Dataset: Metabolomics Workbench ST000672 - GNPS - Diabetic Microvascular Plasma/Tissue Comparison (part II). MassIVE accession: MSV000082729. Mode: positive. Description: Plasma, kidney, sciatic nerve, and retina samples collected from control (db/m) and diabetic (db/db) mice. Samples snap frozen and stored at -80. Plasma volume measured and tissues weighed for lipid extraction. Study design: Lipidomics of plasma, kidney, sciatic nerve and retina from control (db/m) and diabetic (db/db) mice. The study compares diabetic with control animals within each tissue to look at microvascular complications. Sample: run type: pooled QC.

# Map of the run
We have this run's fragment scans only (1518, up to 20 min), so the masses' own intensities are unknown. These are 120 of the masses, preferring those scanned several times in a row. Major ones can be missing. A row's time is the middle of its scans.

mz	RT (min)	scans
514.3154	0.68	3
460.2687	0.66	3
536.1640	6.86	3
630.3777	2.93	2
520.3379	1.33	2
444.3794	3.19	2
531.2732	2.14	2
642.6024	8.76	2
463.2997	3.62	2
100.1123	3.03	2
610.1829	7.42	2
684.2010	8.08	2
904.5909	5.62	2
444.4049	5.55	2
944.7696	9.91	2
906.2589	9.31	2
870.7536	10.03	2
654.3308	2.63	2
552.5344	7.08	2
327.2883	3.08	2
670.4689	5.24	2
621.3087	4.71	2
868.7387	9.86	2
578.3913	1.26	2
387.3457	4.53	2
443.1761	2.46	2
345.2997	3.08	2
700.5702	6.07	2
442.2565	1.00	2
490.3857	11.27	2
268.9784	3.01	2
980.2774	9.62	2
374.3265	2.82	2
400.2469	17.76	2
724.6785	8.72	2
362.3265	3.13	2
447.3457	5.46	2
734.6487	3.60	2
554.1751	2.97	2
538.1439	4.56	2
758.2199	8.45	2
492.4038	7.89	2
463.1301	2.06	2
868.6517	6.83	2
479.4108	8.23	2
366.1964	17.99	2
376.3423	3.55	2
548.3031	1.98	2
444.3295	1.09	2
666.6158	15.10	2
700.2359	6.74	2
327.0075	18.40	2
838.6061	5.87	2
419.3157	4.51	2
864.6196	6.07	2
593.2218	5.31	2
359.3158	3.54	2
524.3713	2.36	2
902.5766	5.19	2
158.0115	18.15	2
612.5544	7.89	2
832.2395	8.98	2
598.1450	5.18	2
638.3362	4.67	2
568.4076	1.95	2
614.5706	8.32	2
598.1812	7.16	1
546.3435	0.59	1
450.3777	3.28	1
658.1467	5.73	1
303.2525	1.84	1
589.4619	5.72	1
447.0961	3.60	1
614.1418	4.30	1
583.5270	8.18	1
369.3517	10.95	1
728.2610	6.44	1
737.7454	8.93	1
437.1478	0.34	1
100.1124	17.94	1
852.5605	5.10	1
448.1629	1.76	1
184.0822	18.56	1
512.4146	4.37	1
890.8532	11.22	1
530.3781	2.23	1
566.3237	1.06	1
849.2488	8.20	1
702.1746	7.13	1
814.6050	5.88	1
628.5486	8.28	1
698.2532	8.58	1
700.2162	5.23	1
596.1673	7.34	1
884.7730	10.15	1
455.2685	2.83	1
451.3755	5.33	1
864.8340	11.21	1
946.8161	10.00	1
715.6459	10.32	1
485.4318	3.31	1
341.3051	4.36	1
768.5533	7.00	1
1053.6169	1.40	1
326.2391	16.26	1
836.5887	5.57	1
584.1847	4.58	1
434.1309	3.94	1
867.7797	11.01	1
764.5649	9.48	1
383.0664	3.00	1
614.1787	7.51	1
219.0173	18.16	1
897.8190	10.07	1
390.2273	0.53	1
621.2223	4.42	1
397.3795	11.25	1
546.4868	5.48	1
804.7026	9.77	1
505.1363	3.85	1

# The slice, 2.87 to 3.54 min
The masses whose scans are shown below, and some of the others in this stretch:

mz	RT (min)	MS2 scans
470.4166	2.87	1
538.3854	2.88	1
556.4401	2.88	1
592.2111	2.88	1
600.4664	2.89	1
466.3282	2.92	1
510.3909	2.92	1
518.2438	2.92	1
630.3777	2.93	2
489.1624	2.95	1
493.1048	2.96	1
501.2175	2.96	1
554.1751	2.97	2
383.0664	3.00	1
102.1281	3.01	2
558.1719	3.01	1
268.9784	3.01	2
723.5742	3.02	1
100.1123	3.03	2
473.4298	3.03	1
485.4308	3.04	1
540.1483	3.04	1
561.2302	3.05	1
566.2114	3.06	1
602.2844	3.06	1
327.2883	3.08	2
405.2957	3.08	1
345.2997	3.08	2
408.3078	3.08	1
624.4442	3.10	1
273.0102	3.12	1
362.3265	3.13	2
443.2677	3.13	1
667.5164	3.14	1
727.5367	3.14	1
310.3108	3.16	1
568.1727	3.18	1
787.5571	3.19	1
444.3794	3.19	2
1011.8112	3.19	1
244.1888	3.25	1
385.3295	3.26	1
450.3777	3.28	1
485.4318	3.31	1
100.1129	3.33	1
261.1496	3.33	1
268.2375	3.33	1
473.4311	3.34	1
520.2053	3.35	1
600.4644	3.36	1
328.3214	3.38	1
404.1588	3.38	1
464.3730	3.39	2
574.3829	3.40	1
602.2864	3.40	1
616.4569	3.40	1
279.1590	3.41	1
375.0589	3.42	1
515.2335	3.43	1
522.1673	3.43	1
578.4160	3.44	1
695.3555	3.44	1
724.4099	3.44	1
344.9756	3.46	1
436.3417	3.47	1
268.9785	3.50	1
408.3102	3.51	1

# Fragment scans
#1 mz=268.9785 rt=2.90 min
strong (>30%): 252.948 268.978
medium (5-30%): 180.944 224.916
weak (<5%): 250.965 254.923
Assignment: Likely inorganic or metal-containing ion.

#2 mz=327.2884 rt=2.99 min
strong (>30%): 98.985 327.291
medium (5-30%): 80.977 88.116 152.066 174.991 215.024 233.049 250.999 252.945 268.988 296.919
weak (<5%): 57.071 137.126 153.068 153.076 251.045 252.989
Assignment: Ion formula probably C20H39O3+. This scan alone may not settle the call.

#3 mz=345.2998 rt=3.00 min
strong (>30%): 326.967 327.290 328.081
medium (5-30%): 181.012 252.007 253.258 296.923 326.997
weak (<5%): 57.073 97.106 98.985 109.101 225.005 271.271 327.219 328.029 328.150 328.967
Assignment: Composition C20H41O4+; not identified further. Much of the strong signal is not assigned to this ion.

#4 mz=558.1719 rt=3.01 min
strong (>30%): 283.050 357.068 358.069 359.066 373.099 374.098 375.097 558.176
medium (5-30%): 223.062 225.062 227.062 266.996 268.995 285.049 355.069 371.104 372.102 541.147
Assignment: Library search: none. Tentative formulas, best first: C23H32N3O11S+ 0.26; C27H32N3O6S2+ 0.19. Losses from the precursor: NH3 to 541.147.

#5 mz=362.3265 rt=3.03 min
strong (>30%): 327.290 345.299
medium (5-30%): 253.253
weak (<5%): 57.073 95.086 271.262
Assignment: Probably MG 17:0, C20H40O4, as [M+NH4]+.
Peak assignments:
345.299 C20H41O4+ (loss of NH3)
327.290 C20H39O3+ (loss of H2O + NH3)
271.262 C17H35O2+ (loss of C3H9NO2)
253.253 C17H33O+
95.086 C7H11+

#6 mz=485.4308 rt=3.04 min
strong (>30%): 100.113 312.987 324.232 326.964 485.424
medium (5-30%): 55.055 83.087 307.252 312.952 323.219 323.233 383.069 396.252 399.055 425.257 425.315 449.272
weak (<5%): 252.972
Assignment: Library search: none. No formula scored well. Fragments with one fitting formula: 100.113 C6H14N+, 55.055 C4H7+.

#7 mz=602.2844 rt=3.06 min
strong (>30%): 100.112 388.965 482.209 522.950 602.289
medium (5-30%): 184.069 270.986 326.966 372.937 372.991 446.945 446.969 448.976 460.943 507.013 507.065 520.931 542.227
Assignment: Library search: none. No formula scored well. Fragments with one fitting formula: 100.112 C6H14N+.

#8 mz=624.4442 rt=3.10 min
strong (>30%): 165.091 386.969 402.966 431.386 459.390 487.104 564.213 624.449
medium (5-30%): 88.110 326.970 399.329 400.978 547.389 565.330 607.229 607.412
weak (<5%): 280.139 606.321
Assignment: Composition C35H62NO8+; not identified further. This scan alone may not settle the call.

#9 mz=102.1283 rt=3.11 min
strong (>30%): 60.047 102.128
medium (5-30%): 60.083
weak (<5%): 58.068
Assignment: Ion formula probably C6H16N+.

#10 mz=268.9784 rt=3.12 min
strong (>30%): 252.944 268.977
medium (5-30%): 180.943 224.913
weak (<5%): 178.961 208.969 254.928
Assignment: Likely inorganic or metal-containing ion.

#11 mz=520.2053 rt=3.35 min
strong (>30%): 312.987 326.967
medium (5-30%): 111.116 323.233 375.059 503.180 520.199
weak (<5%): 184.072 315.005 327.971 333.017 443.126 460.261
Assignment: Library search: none. No formula scored well. Losses from the precursor: NH3 to 503.180. Fragments with one fitting formula: 111.116 C8H15+.

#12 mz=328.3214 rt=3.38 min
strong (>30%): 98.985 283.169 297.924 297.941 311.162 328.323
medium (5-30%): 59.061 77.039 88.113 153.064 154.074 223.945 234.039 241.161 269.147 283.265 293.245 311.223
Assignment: Composition C20H42NO2+; not identified further. This scan alone may not settle the call.

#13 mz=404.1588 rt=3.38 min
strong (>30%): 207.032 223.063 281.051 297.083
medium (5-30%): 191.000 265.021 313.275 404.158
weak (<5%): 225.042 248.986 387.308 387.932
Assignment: Likely siloxane background ion.

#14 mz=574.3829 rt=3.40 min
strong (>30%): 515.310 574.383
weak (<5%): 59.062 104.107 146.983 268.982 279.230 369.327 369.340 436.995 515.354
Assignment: C28H58NNaO7P+; most likely C28H58NO7P as [M+Na]+. No structure assigned. Likely class: Glycerophospholipids.
Peak assignments:
574.383 C28H58NNaO7P+ precursor
515.354 C28H52O6P+
515.310 C25H49NaO7P+ (loss of C3H9N)
104.107 C5H14NO+
Chance of each structure for C28H58NO7P [M+Na]+:
CC(C)CCCCCCCCCCCCCC(C)CC(=O)OCC(O)COP(=O)([O-])OCC[N+](C)(C)C (0.07)
CCCCCCCCCCCCCCCCOC(C)(C)C(COP(=O)([O-])OCC[N+](C)(C)C)OC(C)=O (0.03)
something else (0.90)

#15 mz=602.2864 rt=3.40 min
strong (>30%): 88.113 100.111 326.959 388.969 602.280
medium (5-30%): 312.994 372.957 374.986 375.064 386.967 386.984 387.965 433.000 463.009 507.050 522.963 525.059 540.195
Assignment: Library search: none. No formula scored well. Fragments with one fitting formula: 100.111 C6H14N+, 88.113 C5H14N+.

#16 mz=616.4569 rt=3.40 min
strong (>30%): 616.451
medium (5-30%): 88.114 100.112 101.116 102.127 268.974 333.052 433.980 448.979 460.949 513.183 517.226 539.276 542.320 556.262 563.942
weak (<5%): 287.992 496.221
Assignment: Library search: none. No formula scored well. Fragments with one fitting formula: 102.127 C6H16N+, 100.112 C6H14N+.

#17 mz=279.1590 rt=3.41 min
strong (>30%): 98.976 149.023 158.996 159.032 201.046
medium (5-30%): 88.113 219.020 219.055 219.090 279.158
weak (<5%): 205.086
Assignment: Reads as calcium adduct ion (CaC10H27N2O4+).

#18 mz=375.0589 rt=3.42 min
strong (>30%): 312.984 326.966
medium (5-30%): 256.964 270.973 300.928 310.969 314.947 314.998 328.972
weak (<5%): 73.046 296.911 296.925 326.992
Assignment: Likely inorganic or metal-containing ion.

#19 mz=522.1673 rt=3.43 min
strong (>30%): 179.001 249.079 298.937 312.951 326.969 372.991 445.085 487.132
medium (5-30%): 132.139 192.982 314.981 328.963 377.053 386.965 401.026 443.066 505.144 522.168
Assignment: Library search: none. No formula scored well. Losses from the precursor: NH3 to 505.144, H2O + NH3 to 487.132. Fragments with one fitting formula: 132.139 C7H18NO+.

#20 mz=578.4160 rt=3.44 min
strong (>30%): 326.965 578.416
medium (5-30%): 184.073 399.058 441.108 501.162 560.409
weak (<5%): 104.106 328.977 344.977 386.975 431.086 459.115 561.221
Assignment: Ion formula probably C30H61NO7P+.

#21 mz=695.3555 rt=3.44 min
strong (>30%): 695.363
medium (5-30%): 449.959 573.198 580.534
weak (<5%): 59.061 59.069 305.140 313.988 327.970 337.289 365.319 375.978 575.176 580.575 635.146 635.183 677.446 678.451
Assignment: Ion formula probably C35H57N2O8P2+. Another ion of the same compound would help confirm this.

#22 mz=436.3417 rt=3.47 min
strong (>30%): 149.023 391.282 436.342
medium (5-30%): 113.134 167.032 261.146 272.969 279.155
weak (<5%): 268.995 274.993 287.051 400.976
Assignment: C26H46NO4+; most likely C26H42O4 as [M+NH4]+. No structure assigned. Likely class: Benzene and substituted derivatives. This scan alone may not settle the call.
Peak assignments:
436.342 C26H46NO4+ precursor
391.282 C24H39O4+ (loss of C2H7N)
149.023 C8H5O3+
113.134 C8H17+

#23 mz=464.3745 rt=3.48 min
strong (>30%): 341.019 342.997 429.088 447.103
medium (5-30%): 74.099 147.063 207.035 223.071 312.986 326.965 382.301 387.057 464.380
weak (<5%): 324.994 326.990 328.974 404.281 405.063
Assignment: Likely siloxane background ion.

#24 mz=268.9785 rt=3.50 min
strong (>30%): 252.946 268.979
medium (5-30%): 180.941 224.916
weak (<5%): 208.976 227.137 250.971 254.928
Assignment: Likely inorganic or metal-containing ion.

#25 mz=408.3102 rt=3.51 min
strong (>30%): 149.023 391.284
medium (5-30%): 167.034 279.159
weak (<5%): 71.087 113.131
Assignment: C24H42NO4+; most likely C24H38O4 as [M+NH4]+. No structure assigned. Likely class: Benzene and substituted derivatives.
Peak assignments:
391.284 C24H39O4+ (loss of NH3)
279.159 C16H23O4+
167.034 C8H7O4+
149.023 C8H5O3+

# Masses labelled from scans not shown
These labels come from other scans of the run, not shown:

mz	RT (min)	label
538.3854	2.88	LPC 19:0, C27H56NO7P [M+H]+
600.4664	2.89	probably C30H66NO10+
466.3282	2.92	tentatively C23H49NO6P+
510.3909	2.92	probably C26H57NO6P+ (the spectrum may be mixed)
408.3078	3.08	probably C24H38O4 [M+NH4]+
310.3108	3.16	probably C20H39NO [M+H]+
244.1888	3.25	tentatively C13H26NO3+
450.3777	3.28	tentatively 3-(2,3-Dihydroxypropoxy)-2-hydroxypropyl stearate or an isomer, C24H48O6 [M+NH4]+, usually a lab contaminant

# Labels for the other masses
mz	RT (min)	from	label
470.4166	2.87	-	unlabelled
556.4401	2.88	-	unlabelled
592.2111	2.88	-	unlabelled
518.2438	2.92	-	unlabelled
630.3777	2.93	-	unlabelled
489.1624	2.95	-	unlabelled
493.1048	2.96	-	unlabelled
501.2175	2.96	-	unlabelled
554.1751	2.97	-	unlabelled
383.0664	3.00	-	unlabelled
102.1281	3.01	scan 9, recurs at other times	tentatively C6H16N+ (perhaps background, or a peak's tail)
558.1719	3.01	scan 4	unlabelled
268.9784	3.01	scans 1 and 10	probably an inorganic or metal-containing ion
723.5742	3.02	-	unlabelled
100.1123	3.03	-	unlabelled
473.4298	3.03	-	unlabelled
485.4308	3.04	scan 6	unlabelled
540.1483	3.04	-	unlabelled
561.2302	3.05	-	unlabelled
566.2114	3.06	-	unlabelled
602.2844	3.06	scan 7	unlabelled
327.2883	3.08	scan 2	tentatively C20H39O3+
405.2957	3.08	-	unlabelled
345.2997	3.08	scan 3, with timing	probably [M+H]+ of the molecule that gives 362.3265 (likely MG 17:0)
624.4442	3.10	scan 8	probably C35H62NO8+
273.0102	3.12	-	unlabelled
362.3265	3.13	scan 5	likely MG 17:0, C20H40O4 [M+NH4]+
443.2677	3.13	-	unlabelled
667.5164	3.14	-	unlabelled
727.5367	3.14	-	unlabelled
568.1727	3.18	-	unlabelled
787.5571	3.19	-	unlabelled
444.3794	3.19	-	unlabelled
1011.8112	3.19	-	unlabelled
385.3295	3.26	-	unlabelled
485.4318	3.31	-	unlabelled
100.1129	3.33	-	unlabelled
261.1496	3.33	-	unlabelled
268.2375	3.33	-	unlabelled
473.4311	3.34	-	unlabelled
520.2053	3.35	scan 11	unlabelled
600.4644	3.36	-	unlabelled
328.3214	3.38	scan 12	probably C20H42NO2+
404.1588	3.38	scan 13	probably a siloxane background ion
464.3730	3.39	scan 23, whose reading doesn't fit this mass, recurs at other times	unlabelled (perhaps background, or a peak's tail)
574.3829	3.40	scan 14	probably C28H58NO7P [M+Na]+
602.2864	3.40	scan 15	unlabelled
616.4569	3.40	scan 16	unlabelled
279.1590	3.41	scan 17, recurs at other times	probably a calcium adduct ion (perhaps background, or a peak's tail)
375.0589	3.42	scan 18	probably an inorganic or metal-containing ion
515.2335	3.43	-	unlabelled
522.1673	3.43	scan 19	unlabelled
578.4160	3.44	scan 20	tentatively C30H61NO7P+
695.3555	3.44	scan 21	tentatively C35H57N2O8P2+
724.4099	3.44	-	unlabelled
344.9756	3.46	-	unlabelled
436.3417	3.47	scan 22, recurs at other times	probably C26H42O4 [M+NH4]+ (perhaps background, or a peak's tail)
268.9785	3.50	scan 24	probably an inorganic or metal-containing ion
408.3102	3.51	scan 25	probably C24H38O4 [M+NH4]+

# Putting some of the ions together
- At 3.13 min, 2 masses probably come from one molecule, likely MG 17:0 (C20H40O4): 362.3265 [M+NH4]+ and 345.2997 [M+H]+.